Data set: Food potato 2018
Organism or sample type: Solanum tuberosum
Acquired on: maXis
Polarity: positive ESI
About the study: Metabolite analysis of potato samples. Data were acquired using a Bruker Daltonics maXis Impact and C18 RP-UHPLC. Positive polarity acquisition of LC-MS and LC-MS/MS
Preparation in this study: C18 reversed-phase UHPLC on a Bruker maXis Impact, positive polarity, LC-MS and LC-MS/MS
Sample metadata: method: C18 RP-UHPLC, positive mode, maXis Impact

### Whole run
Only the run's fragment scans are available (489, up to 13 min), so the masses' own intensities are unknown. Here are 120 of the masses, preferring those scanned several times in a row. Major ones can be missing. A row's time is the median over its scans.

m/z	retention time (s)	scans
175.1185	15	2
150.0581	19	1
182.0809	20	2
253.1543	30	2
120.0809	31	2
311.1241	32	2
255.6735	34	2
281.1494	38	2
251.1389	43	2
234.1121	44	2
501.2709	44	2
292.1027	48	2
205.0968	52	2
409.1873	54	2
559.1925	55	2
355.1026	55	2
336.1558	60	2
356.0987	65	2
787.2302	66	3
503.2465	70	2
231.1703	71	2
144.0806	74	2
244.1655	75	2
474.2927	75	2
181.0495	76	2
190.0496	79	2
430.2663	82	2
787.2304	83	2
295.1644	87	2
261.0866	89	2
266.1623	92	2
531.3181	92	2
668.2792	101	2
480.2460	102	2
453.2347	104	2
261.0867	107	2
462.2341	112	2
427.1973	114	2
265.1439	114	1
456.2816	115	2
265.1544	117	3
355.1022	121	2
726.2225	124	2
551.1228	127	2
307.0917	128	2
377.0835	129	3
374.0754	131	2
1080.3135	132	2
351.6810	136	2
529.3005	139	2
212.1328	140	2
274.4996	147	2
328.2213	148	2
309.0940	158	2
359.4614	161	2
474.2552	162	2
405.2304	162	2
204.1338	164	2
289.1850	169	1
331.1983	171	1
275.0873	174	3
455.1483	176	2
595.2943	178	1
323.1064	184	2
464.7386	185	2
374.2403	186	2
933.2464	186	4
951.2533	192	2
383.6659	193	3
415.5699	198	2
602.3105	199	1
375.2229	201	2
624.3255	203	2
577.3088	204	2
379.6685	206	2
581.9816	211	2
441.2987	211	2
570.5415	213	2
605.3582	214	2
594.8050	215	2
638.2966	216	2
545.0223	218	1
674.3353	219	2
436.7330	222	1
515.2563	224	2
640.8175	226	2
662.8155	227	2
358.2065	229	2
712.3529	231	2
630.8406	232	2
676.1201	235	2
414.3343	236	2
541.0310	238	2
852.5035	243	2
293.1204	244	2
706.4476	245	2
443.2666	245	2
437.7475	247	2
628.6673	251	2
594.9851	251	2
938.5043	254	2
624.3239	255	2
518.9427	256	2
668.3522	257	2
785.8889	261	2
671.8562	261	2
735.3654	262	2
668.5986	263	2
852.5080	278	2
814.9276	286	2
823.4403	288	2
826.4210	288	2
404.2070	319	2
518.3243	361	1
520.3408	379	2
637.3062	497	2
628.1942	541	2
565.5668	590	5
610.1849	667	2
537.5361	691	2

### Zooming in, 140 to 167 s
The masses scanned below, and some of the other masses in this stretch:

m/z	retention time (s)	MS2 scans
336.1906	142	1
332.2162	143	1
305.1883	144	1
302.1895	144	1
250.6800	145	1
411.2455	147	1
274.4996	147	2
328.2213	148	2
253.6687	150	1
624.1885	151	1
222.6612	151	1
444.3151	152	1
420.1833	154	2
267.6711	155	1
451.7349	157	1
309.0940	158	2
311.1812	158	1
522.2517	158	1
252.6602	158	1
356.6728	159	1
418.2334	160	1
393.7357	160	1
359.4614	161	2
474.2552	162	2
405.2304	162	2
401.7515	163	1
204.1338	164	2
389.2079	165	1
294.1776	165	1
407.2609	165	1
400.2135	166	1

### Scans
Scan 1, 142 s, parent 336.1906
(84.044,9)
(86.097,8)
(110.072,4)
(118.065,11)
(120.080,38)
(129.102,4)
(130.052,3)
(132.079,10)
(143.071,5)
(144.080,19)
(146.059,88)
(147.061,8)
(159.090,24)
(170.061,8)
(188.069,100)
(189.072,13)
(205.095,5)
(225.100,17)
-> C17H26N3O4+; most likely C17H25N3O4 as [M+H]+. No structure assigned. Confidence 0.97.
Assigned peaks:
225.100 = C11H15NO4+•
146.059 = C9H8NO+ (C8H18N2O3 lost)
144.080 = C10H10N+ (C7H16N2O4 lost)
143.071 = C7H11O3+ (C10H15N3O lost)
118.065 = C8H8N+
110.072 = C5H8N3+
86.097 = C5H12N+
84.044 = C4H6NO+

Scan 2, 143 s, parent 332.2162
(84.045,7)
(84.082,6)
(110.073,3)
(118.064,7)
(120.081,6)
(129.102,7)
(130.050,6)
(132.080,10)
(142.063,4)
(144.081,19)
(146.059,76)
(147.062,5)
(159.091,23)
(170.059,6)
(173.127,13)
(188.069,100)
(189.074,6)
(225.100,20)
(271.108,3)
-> Best ion formula, uncertain: C15H30N3O5+.

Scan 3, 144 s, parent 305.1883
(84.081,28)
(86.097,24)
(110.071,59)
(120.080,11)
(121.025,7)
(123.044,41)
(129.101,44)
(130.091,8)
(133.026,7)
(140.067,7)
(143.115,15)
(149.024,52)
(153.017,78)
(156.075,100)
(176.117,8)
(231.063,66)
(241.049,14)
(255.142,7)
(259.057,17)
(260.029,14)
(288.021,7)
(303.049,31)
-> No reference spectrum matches. No formula scored well. Low-mass fragments fit 86.097 C5H12N+, 84.081 C5H10N+. Possible markers: 86.097 (leucine or isoleucine immonium), 84.081 (lysine or pipecolate immonium).

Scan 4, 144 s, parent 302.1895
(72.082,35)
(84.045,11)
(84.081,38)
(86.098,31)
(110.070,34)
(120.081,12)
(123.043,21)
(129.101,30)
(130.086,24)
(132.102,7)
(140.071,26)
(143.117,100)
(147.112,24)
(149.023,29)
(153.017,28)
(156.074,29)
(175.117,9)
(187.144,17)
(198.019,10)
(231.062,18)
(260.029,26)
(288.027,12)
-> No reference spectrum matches. No formula scored well. Low-mass fragments fit 147.112 C6H15N2O2+, 84.081 C5H10N+. Possible markers: 84.081 (lysine or pipecolate immonium).

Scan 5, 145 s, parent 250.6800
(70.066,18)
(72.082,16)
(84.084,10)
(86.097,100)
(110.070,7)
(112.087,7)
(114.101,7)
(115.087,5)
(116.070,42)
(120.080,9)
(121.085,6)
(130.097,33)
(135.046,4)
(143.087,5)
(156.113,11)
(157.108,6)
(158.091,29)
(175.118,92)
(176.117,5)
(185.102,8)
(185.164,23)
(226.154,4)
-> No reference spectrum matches. No formula scored well.

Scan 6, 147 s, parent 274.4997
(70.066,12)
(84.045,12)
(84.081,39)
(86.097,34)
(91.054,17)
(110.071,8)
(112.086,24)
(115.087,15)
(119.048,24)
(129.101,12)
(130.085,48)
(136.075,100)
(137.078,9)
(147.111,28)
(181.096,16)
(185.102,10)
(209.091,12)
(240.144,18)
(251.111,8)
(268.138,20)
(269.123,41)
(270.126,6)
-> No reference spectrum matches. No formula scored well.

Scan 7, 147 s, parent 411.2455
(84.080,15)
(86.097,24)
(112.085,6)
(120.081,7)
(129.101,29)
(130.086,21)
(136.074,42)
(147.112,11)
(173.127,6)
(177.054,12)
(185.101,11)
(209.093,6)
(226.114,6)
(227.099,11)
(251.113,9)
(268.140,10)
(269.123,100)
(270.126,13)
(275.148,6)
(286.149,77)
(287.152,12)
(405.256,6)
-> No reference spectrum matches. No formula scored well. Low-mass fragments fit 147.112 C6H15N2O2+, 130.086 C6H12NO2+, 86.097 C5H12N+, 84.080 C5H10N+. Possible markers: 86.097 (leucine or isoleucine immonium), 84.080 (lysine or pipecolate immonium).

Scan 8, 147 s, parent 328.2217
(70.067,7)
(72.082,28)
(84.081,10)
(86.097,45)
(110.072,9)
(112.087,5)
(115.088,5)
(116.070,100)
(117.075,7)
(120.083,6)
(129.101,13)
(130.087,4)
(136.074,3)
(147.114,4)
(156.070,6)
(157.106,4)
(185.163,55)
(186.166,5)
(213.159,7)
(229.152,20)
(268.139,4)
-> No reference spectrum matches. No formula scored well. Low-mass fragments fit 116.070 C5H10NO2+, 86.097 C5H12N+, 84.081 C5H10N+. Possible markers: 86.097 (leucine or isoleucine immonium).

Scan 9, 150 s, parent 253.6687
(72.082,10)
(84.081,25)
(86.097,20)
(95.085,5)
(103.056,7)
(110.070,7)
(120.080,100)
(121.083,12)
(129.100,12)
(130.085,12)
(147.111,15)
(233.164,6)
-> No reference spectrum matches. No formula scored well.

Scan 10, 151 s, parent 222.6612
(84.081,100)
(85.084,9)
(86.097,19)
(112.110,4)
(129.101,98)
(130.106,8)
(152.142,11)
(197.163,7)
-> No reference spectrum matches. No formula scored well.

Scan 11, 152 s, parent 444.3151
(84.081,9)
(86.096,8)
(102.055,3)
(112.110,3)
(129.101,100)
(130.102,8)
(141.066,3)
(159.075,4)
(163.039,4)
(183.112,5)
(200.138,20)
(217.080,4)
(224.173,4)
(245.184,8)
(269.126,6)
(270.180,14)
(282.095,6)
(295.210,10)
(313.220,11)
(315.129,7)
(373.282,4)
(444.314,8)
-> C21H42N5O5+; most likely C21H41N5O5 as [M+H]+. No structure assigned. Confidence 0.96. Likely class: Polypeptides.
Assigned peaks:
444.314 = precursor
373.282 = C18H37N4O4+ (C3H5NO lost)
270.180 = C13H24N3O3+ (C8H18N2O2 lost)
200.138 = C9H18N3O2+
86.096 = C5H12N+
84.081 = C5H10N+

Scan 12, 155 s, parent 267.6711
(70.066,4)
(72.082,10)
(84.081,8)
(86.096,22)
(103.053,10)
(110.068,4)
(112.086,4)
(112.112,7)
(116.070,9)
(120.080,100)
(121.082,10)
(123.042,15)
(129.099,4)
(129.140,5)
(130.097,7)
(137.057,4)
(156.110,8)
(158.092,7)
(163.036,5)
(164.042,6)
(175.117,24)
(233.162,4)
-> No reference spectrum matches. No formula scored well.

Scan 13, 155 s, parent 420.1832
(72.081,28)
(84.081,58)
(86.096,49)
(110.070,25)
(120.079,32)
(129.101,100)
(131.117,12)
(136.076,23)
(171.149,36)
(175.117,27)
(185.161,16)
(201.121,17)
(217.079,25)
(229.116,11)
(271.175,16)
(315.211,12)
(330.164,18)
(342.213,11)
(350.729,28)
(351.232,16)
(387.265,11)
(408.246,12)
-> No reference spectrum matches. No formula scored well. Low-mass fragments fit 86.096 C5H12N+, 84.081 C5H10N+, 72.081 C4H10N+. Possible markers: 86.096 (leucine or isoleucine immonium), 84.081 (lysine or pipecolate immonium).

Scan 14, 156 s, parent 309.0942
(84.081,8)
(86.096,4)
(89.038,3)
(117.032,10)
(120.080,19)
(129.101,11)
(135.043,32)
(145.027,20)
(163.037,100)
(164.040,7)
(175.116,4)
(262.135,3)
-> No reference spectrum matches. No formula scored well. Mass differences fit C6H10O4 to 163.037. Low-mass fragments fit 84.081 C5H10N+.

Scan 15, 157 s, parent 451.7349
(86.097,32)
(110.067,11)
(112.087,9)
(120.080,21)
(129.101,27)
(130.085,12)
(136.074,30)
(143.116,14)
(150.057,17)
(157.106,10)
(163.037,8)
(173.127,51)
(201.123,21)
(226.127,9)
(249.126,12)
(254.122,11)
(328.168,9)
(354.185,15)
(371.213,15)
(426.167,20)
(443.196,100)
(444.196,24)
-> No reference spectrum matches. No formula scored well. Low-mass fragments fit 86.097 C5H12N+. Possible markers: 86.097 (leucine or isoleucine immonium).

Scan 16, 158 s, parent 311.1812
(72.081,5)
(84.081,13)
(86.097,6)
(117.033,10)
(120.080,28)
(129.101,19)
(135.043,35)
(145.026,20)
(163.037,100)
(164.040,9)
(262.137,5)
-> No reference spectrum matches. No formula scored well. Low-mass fragments fit 86.097 C5H12N+, 84.081 C5H10N+.

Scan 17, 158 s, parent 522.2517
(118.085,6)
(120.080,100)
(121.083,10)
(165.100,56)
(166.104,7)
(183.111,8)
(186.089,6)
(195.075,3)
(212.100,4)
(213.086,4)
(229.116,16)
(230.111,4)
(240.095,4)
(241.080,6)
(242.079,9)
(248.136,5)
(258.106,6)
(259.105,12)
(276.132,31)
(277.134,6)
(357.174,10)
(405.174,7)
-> C24H36N5O8+; most likely C24H35N5O8 as [M+H]+. No structure assigned. Confidence 1.00.
Possible structures for C24H35N5O8 [M+H]+ (probability):
CC(C)C(NC(=O)C(CCC(=O)O)NC(=O)C(CCC(N)=O)NC(=O)C(N)Cc1ccccc1)C(=O)O (in silico): 0.21
none of these: 0.79
Assigned peaks:
405.174 = C19H25N4O6+ (C5H11NO2 lost)
248.136 = C8H18N5O4+
229.116 = C8H15N5O3+•

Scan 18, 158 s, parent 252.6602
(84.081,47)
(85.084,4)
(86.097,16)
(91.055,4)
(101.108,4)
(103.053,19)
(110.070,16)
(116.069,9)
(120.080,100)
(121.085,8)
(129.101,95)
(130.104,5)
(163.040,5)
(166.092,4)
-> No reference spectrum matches. No formula scored well.

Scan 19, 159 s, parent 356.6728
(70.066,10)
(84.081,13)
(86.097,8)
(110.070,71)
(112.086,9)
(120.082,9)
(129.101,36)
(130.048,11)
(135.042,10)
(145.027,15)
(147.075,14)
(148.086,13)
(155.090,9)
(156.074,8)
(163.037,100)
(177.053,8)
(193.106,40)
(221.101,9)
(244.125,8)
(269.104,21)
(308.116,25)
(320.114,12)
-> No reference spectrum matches. No formula scored well. Low-mass fragments fit 86.097 C5H12N+, 84.081 C5H10N+, 70.066 C4H8N+.

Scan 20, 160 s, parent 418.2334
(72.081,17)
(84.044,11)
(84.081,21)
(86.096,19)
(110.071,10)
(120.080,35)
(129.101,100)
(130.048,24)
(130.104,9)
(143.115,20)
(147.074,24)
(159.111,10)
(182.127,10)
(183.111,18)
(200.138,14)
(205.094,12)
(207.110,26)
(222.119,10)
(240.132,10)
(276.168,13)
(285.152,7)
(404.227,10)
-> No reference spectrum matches. No formula scored well. Low-mass fragments fit 110.071 C5H8N3+, 86.096 C5H12N+, 84.081 C5H10N+, 84.044 C4H6NO+, 72.081 C4H10N+. Possible markers: 86.096 (leucine or isoleucine immonium), 84.081 (lysine or pipecolate immonium).

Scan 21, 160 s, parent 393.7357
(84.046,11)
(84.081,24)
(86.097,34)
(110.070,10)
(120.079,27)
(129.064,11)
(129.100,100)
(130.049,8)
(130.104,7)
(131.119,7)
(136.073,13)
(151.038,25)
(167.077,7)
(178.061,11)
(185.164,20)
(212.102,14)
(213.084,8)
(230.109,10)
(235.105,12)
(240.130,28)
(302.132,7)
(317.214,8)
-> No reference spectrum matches. No formula scored well. Low-mass fragments fit 131.119 C6H15N2O+, 130.049 C5H8NO3+, 86.097 C5H12N+, 84.081 C5H10N+. Possible markers: 86.097 (leucine or isoleucine immonium), 84.081 (lysine or pipecolate immonium).

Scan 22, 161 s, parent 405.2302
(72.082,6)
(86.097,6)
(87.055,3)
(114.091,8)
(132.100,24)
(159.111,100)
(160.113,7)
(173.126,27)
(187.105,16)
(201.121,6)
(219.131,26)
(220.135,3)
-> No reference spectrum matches. No formula scored well. Low-mass fragments fit 86.097 C5H12N+, 72.082 C4H10N+.

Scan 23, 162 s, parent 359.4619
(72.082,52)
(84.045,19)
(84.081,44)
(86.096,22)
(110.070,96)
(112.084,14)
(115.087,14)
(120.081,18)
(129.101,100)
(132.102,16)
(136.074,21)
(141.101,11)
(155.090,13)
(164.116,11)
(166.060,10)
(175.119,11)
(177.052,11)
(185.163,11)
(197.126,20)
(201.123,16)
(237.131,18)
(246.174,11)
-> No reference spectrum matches. No formula scored well. Low-mass fragments fit 115.087 C5H11N2O+, 86.096 C5H12N+, 84.081 C5H10N+, 84.045 C4H6NO+, 72.082 C4H10N+. Possible markers: 86.096 (leucine or isoleucine immonium), 84.081 (lysine or pipecolate immonium), 84.045 (glutamate or glutamine fragment).

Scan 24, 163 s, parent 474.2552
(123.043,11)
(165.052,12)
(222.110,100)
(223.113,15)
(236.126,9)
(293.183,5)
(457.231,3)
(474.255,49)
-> Likely Di-dihydrocaffeoyl spermidine, O=C(CCc1ccc(O)c(O)c1)NCCCCNCCCNC(=O)CCc1ccc(O)c(O)c1 (C25H35N3O6, [M+H]+). Confidence 0.80. Likely class: Phenols.
Possible structures for C25H35N3O6 [M+H]+ (probability):
Di-dihydrocaffeoyl spermidine, O=C(CCc1ccc(O)c(O)c1)NCCCCNCCCNC(=O)CCc1ccc(O)c(O)c1: 0.80
NCCCCN(CCCNC(=O)CCc1ccc(O)c(O)c1)C(=O)CCc1ccc(O)c(O)c1: 0.06
NCCCNCCCCN(C(=O)CCc1ccc(O)c(O)c1)C(=O)CCc1ccc(O)c(O)c1: 0.03
NCCCN(CCCCNC(=O)CCc1ccc(O)c(O)c1)C(=O)CCc1ccc(O)c(O)c1: 0.03
none of these: 0.08
Assigned peaks:
474.255 = precursor
165.052 = C7H7N3O2+•
123.043 = C5H5N3O+•

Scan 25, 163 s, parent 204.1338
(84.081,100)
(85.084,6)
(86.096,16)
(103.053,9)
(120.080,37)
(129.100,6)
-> C8H18N3O3+; most likely C8H17N3O3 as [M+H]+. No structure assigned. Confidence 0.94. Likely class: Carboxylic acids and derivatives.
Assigned peaks:
86.096 = C5H12N+ (C3H6N2O3 lost)
84.081 = C5H10N+ (C3H8N2O3 lost)

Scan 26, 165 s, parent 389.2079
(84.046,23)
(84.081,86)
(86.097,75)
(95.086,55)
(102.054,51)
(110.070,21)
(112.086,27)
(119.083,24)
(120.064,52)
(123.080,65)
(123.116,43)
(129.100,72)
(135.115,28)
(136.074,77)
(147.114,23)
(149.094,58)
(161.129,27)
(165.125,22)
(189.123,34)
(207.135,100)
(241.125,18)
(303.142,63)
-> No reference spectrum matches. No formula scored well. Low-mass fragments fit 123.116 C9H15+, 112.086 C5H10N3+, 102.054 C4H8NO2+, 95.086 C7H11+, 86.097 C5H12N+, 84.081 C5H10N+. Possible markers: 86.097 (leucine or isoleucine immonium), 84.081 (lysine or pipecolate immonium).

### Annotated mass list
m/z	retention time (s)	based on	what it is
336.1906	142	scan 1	probably C17H25N3O4 [M+H]+
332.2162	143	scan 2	tentatively C15H30N3O5+
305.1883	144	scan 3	unknown
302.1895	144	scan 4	unknown
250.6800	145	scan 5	unknown
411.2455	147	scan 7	unknown
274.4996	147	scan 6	unknown
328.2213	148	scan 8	unknown
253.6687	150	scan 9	unknown
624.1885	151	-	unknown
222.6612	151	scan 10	unknown
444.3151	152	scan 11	probably C21H41N5O5 [M+H]+
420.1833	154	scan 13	unknown
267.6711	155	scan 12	unknown
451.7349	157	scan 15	unknown
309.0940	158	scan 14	unknown
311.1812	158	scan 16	unknown
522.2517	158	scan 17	probably C24H35N5O8 [M+H]+
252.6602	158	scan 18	unknown
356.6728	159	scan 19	unknown
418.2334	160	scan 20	unknown
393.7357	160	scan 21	unknown
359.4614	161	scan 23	unknown
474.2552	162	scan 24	likely Di-dihydrocaffeoyl spermidine, C25H35N3O6 [M+H]+
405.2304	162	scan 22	unknown
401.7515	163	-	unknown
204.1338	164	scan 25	probably C8H17N3O3 [M+H]+
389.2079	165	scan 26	unknown
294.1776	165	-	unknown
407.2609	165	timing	probably [2M+H]+ of the molecule that gives 204.1338 (C8H17N3O3)
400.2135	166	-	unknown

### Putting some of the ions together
- At 164 s, 2 masses probably come from one molecule, C8H17N3O3: 204.1338 [M+H]+ and 407.2609 [2M+H]+.